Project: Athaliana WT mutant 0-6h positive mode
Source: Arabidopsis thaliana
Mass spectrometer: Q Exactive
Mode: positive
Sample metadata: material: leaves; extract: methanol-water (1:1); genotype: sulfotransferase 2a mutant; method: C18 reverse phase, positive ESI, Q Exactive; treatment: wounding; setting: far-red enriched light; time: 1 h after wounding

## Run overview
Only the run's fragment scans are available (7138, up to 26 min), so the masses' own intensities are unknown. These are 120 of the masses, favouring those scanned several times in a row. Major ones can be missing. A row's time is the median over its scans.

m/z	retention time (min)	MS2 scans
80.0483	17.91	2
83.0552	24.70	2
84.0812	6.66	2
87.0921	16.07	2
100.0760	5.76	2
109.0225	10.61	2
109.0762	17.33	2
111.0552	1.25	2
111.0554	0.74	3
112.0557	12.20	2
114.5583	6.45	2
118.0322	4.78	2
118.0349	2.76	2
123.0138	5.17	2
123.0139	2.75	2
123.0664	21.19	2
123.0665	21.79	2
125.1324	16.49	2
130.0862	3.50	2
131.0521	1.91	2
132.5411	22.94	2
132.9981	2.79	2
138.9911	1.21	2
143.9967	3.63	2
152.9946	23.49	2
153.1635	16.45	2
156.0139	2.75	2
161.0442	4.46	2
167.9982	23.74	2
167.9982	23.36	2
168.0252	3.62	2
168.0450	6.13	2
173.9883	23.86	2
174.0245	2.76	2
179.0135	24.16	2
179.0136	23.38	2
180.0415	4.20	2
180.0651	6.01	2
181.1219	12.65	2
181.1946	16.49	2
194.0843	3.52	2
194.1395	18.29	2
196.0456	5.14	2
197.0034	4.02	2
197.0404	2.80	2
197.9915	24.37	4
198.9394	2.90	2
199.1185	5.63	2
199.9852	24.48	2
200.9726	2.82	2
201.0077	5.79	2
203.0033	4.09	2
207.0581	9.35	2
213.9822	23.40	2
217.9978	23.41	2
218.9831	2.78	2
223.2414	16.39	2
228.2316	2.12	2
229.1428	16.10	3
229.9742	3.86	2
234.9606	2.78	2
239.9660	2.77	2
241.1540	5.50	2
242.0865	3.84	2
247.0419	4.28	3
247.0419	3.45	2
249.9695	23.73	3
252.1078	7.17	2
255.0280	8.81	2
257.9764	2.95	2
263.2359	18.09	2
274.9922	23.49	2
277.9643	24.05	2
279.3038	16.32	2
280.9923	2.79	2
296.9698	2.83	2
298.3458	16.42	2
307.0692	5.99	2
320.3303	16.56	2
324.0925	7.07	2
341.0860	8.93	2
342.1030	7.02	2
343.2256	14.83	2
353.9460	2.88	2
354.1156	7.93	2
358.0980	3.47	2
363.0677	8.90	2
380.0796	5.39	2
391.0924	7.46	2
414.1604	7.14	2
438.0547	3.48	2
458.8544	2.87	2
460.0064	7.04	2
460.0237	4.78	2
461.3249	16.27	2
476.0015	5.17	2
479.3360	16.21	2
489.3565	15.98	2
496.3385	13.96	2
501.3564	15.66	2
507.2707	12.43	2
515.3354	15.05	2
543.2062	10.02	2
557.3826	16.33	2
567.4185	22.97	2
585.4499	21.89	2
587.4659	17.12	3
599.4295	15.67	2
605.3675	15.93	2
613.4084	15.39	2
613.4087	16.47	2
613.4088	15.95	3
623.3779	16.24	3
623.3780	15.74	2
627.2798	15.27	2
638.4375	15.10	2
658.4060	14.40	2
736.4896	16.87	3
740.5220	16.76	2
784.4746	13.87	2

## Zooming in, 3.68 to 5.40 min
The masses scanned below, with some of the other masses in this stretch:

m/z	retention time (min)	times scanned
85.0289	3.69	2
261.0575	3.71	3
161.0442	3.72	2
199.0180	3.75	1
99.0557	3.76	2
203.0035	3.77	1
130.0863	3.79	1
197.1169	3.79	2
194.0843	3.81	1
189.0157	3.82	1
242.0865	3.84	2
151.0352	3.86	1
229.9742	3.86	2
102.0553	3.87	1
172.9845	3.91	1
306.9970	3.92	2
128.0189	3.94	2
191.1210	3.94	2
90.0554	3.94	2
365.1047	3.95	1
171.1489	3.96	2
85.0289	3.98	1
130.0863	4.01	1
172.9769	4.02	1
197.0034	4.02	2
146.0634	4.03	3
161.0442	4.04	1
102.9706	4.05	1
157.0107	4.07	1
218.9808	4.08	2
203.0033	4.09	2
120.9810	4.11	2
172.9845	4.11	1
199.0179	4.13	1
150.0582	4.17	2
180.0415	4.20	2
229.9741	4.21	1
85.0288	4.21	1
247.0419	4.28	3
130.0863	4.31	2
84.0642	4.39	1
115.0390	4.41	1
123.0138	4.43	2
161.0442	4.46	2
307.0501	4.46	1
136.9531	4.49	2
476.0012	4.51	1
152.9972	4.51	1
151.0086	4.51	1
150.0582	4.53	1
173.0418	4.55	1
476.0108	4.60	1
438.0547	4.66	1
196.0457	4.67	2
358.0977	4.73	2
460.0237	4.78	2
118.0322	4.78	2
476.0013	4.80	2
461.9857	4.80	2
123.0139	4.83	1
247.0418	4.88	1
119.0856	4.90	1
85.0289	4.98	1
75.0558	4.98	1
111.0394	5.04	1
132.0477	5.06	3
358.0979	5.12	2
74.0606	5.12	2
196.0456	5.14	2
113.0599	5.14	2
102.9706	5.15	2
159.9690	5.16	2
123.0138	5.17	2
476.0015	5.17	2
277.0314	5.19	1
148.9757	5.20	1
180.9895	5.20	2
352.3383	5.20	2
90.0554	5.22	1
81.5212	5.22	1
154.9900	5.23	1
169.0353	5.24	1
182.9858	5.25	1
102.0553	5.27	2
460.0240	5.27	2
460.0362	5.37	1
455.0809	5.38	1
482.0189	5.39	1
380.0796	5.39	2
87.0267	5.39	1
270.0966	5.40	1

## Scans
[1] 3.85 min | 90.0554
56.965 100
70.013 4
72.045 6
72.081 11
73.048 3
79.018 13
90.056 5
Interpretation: Ion formula probably C3H8NO2+. Some main peaks are unassigned, so the spectrum may be mixed.

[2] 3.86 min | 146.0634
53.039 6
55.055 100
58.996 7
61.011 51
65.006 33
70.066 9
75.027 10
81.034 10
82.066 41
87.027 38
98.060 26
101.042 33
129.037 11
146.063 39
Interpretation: [M+H]+ of C6H11NOS; best candidate, uncertain: 5-methylsulfinylpentyl nitrile, C[S+]([O-])CCCCC#N. (p = 0.66). Class: Sulfoxides.
Peak assignments: 53.039 C4H5+ (loss of C2H7NOS); 55.055 C4H7+ (loss of C2H5NOS); 58.996 C2H3S+ (loss of C4H9NO); 61.011 C2H5S+ (loss of C4H7NO); 65.006 CH5OS+ (loss of C5H7N); 70.066 C4H8N+ (loss of C2H4OS); 75.027 C3H7S+ (loss of C3H5NO); 81.034 C5H5O+; 82.066 C5H8N+ (loss of CH4OS); 87.027 C4H7S+ (loss of C2H5NO); 98.060 C5H8NO+ (loss of CH4S); 101.042 C5H9S+ (loss of CH3NO); 129.037 C6H9OS+ (loss of NH3); 146.063 precursor
Chance of each structure for C6H11NOS [M+H]+: 5-methylsulfinylpentyl nitrile, C[S+]([O-])CCCCC#N, p=0.66; not listed, p=0.34

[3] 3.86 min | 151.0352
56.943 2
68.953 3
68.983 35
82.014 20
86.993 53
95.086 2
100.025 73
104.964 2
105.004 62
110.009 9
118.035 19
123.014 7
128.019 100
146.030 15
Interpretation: Probably not a sample metabolite as such: magnesium adduct ion, MgC5H7N2O2+. (p = 0.79)

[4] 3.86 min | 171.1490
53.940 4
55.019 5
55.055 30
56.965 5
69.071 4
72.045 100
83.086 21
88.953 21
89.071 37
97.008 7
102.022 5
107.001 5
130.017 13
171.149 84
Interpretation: Ion C9H19N2O+, likely [M+H]+ of C9H18N2O; structure open. (p = 0.85).
Peak assignments: 55.019 C3H3O+; 55.055 C4H7+; 72.045 C3H6NO+ (loss of C6H13N); 83.086 C6H11+ (loss of C3H8N2O); 89.071 C3H9N2O+ (loss of C6H10); 171.149 precursor
Chance of each structure for C9H18N2O [M+H]+: 3-Cyclohexyl-1,1-dimethylurea, CN(C)C(=O)NC1CCCCC1, p=0.36; not listed, p=0.64

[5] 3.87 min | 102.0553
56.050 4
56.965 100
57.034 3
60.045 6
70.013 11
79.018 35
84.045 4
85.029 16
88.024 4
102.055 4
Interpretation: Ion formula probably C4H8NO2+. Some main peaks are unassigned, so the spectrum may be mixed.

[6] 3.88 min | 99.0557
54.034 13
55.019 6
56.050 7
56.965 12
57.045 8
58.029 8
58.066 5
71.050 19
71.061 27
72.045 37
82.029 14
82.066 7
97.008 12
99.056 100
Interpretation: Ion C4H7N2O+, likely [M+H]+ of C4H6N2O; structure open. (p = 0.88).
Peak assignments: 54.034 C3H4N+ (loss of CH3NO); 55.019 C3H3O+ (loss of CH4N2); 56.050 C3H6N+ (loss of HNCO); 57.045 C2H5N2+ (loss of C2H2O); 58.029 C2H4NO+ (loss of C2H3N); 71.061 C3H7N2+ (loss of CO); 72.045 C3H6NO+ (loss of HCN); 82.029 C4H4NO+ (loss of NH3); 99.056 precursor
Chance of each structure for C4H6N2O [M+H]+: 4H-1,4-oxazin-3-amine, NC1=COC=CN1, p=0.05; 3-Amino-5-methylisoxazole, Cc1cc(N)no1, p=0.05; not listed, p=0.90

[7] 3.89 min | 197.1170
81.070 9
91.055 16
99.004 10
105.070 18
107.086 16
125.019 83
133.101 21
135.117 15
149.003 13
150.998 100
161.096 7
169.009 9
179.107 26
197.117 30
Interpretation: Ion C11H17O3+, likely [M+H]+ of C11H16O3; structure open. Some main peaks are unassigned, so the spectrum may be mixed.

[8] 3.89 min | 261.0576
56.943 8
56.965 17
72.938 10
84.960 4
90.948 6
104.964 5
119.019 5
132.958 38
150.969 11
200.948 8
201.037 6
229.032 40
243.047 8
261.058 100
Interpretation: Ion C8H14NaO8+, likely [M+Na]+ of C8H14O8; structure open.

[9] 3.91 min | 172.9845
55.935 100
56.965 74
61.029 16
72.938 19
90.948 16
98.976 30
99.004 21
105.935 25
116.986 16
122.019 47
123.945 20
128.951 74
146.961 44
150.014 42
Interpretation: Reads as inorganic or metal-containing ion. This scan alone may not settle the call. (p = 0.78)

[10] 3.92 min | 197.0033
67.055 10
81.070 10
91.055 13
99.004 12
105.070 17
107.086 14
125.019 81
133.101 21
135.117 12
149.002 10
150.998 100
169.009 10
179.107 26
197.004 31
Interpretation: Precursor loses CH2O2 to 150.998. Tentative formulas, best first: C6H10ClO3S+ 0.15. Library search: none.

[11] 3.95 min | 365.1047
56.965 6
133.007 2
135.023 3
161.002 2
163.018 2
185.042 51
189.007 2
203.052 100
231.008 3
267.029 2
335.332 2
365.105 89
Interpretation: Ion C12H22NaO11+, likely [M+Na]+ of C12H22O11; structure open. (p = 0.85).
Peak assignments: 185.042 C6H10NaO5+; 203.052 C6H12NaO6+; 365.105 precursor

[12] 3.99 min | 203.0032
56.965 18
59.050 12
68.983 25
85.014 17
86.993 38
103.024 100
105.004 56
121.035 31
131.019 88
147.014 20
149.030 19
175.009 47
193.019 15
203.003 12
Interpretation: Precursor loses CO to 175.009. Formula: undetermined. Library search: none.

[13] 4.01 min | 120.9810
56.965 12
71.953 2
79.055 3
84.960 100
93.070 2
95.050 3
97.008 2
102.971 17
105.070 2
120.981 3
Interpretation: Reads as inorganic or metal-containing ion. (p = 0.80)

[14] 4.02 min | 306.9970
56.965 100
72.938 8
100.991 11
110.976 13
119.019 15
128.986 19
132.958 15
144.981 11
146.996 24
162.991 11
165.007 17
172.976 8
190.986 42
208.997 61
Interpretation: Probably not a sample metabolite as such: calcium adduct ion, CaC9H10NO7Na+. (p = 0.61)

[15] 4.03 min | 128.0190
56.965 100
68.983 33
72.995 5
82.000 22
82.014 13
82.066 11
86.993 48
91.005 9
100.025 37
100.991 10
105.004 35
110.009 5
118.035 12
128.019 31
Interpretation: Precursor loses CO to 100.025, CH2O2 to 82.014. Formula: undetermined. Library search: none.

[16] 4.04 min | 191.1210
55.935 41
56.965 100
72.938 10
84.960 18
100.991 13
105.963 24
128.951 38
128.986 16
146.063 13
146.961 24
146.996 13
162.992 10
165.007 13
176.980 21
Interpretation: Precursor loses C2H7N to 146.063. Formula: undetermined. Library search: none.

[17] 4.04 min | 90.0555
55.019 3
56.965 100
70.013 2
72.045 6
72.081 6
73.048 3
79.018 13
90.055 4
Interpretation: Ion formula probably C3H8NO2+. Some main peaks are unassigned, so the spectrum may be mixed.

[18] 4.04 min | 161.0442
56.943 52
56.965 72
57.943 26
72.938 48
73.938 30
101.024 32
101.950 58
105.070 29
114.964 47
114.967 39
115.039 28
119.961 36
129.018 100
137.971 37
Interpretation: Ion C6H9O5+, likely [M+H]+ of C6H8O5; structure open. Some main peaks are unassigned, so the spectrum may be mixed.

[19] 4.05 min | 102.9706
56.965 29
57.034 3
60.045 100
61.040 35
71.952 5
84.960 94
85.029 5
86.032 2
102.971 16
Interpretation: Probably not a sample metabolite as such: calcium adduct ion, CaC2H2NNa+. (p = 0.59)

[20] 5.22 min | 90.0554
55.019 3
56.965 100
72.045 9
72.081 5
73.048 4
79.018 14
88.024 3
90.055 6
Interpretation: Ion formula probably C3H8NO2+. Some main peaks are unassigned, so the spectrum may be mixed.

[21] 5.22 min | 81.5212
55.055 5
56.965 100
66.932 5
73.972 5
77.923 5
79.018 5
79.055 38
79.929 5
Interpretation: Formula: undetermined. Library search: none.

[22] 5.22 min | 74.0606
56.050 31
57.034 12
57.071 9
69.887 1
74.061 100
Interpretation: Ion formula probably C3H8NO+. (p = 0.89).
Peak assignments: 56.050 C3H6N+ (loss of H2O); 57.034 C3H5O+ (loss of NH3); 74.061 precursor
Chance of each structure for C3H7NO [M+H]+: 2-aminoprop-2-en-1-ol, C=C(N)CO, p=0.15; N-Methylacetamide, CNC(C)=O, p=0.11; Propanamide, CCC(N)=O, p=0.09; 3-aminoprop-2-en-1-ol, NC=CCO, p=0.08; Aminoacetone, CC(=O)CN, p=0.07; not listed, p=0.50

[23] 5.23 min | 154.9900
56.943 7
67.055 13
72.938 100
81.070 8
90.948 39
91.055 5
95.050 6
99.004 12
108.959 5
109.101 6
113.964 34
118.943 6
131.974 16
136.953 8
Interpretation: Probably not a sample metabolite as such: iron adduct ion, FeC4H7N2O+. (p = 0.97)

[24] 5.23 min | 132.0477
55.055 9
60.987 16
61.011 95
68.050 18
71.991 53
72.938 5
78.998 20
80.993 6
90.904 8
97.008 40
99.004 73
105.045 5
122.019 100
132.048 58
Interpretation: Ion formula probably C5H10NOS+. May be an in-source fragment.

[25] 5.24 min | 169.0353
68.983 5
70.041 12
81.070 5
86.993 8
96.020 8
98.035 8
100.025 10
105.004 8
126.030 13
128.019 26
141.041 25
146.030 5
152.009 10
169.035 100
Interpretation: The ion is C5H5N4O3+.

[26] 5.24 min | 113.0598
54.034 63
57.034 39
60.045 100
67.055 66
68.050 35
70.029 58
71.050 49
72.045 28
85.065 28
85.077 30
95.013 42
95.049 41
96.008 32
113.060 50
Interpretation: Precursor loses H2O to 95.049, CO to 85.065, C2H2O to 71.050, CH2O2 to 67.055. By mass alone: 95.049 C6H7O+, 85.065 C5H9O+, 72.045 C3H6NO+, 71.050 C4H7O+, 70.029 C3H4NO+, 68.050 C4H6N+, 67.055 C5H7+, 57.034 C3H5O+, 54.034 C3H4N+. Formula: undetermined. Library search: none.

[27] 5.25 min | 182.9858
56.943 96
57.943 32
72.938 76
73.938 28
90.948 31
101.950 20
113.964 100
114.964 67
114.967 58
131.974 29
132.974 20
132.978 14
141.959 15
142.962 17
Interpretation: Reads as inorganic or metal-containing ion. (p = 0.80)

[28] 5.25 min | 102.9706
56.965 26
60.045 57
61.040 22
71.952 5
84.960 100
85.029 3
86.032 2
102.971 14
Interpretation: Probably not a sample metabolite as such: calcium adduct ion, CaC2H2NNa+. (p = 0.59)

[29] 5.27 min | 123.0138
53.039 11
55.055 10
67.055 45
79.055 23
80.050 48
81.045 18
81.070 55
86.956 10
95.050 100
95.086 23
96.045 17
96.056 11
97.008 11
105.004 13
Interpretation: Precursor loses H2O to 105.004. Formula: undetermined. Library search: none.

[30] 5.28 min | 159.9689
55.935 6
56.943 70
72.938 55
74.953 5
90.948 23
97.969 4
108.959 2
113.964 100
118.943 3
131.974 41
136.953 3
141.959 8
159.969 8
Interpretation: Reads as inorganic or metal-containing ion. (p = 0.80)

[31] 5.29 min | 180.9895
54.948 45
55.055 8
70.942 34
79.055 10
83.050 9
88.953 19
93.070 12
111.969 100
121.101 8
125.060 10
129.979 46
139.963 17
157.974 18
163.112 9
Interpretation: Formula: undetermined. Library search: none.

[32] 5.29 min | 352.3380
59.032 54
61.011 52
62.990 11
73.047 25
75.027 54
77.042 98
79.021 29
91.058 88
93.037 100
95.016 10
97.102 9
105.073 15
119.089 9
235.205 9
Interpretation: By mass alone: 97.102 C7H13+. Formula: undetermined. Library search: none.

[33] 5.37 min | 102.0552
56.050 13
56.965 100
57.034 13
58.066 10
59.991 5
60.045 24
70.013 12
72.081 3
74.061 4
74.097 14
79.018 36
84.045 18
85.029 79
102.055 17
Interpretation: Ion formula probably C4H8NO2+.

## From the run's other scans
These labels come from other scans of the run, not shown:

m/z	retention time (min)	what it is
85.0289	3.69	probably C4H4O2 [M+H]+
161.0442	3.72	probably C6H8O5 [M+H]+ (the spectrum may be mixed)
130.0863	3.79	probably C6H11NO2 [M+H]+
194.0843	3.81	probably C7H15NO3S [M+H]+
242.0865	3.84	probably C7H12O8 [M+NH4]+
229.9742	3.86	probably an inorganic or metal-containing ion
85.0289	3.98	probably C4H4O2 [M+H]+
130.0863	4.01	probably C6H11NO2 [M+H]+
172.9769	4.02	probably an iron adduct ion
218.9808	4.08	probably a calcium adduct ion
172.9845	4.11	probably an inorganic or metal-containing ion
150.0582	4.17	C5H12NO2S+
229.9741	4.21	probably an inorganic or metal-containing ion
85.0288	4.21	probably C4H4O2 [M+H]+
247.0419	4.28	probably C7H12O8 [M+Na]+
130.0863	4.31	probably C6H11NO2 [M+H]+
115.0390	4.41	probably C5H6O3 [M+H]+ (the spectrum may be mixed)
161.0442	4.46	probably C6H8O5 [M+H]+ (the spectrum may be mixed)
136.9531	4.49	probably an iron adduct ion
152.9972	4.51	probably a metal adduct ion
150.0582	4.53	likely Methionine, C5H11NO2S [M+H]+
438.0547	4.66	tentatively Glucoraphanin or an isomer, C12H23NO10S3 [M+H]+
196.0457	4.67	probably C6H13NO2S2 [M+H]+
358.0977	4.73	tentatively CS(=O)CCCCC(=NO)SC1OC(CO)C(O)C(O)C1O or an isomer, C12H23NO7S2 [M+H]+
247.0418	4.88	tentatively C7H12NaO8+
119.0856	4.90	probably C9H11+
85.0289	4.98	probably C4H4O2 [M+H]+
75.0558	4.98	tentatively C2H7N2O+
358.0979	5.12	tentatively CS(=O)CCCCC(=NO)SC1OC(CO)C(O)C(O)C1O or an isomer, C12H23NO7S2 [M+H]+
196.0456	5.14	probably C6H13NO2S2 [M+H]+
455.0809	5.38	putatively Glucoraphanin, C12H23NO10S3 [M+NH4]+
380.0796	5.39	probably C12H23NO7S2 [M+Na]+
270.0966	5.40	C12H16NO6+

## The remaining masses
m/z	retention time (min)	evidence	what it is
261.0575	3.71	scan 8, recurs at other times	probably C8H14O8 [M+Na]+ (perhaps background, or a peak's tail)
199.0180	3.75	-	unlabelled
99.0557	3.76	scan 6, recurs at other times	probably C4H6N2O [M+H]+ (perhaps background, or a peak's tail)
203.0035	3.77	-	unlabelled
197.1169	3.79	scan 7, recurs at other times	probably C11H16O3 [M+H]+ (the spectrum may be mixed) (perhaps background, or a peak's tail)
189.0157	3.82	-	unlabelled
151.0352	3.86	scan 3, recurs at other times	probably a magnesium adduct ion (perhaps background, or a peak's tail)
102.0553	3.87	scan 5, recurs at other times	tentatively C4H8NO2+ (the spectrum may be mixed) (perhaps background, or a peak's tail)
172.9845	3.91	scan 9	probably an inorganic or metal-containing ion
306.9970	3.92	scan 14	probably a calcium adduct ion
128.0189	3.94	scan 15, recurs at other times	unlabelled (perhaps background, or a peak's tail)
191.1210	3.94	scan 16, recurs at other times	unlabelled (perhaps background, or a peak's tail)
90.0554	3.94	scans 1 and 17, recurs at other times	tentatively C3H8NO2+ (the spectrum may be mixed) (perhaps background, or a peak's tail)
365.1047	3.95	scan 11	probably C12H22O11 [M+Na]+
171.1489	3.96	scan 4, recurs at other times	probably C9H18N2O [M+H]+ (perhaps background, or a peak's tail)
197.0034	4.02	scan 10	unlabelled
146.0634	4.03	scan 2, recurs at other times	tentatively 5-methylsulfinylpentyl nitrile, C6H11NOS [M+H]+ (perhaps background, or a peak's tail)
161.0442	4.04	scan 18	probably C6H8O5 [M+H]+ (the spectrum may be mixed)
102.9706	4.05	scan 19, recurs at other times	probably a calcium adduct ion (perhaps background, or a peak's tail)
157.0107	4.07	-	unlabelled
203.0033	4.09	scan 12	unlabelled
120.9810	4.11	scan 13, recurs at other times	probably an inorganic or metal-containing ion (perhaps background, or a peak's tail)
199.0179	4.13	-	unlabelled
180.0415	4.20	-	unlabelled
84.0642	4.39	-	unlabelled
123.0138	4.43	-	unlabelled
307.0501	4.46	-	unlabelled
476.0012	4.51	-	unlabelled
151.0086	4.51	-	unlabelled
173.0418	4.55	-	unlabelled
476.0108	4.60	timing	probably [M+K]+ of the molecule that gives 438.0547 (tentatively Glucoraphanin or an isomer)
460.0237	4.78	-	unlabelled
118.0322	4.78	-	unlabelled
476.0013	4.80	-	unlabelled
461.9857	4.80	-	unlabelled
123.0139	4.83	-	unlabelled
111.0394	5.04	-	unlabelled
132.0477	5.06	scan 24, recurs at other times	tentatively C5H10NOS+ (perhaps background, or a peak's tail)
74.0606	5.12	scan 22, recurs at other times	tentatively C3H8NO+ (perhaps background, or a peak's tail)
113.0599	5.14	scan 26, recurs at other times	unlabelled (perhaps background, or a peak's tail)
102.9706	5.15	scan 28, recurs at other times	probably a calcium adduct ion (perhaps background, or a peak's tail)
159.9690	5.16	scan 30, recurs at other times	probably an inorganic or metal-containing ion (perhaps background, or a peak's tail)
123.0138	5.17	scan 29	unlabelled
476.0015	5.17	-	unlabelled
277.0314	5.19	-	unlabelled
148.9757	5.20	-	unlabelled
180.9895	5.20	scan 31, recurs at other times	unlabelled (perhaps background, or a peak's tail)
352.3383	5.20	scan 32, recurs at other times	unlabelled (perhaps background, or a peak's tail)
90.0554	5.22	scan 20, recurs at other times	tentatively C3H8NO2+ (the spectrum may be mixed) (perhaps background, or a peak's tail)
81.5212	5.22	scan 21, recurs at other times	unlabelled (perhaps background, or a peak's tail)
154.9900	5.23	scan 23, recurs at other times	probably an iron adduct ion (perhaps background, or a peak's tail)
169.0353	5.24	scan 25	probably C5H5N4O3+
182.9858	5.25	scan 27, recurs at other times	probably an inorganic or metal-containing ion (perhaps background, or a peak's tail)
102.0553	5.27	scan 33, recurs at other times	tentatively C4H8NO2+ (perhaps background, or a peak's tail)
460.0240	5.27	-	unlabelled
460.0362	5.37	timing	probably [M+Na]+ of the molecule that gives 455.0809 (putatively Glucoraphanin)
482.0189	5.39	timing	probably [M+2Na-H]+ of the molecule that gives 455.0809 (putatively Glucoraphanin)
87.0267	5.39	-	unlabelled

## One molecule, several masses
- At 4.66 min, 2 masses probably come from one molecule, tentatively Glucoraphanin or an isomer (C12H23NO10S3): 438.0547 [M+H]+ and 476.0108 [M+K]+.
- At 5.38 min, 3 masses probably come from one molecule, putatively Glucoraphanin (C12H23NO10S3): 455.0809 [M+NH4]+, 460.0362 [M+Na]+ and 482.0189 [M+2Na-H]+.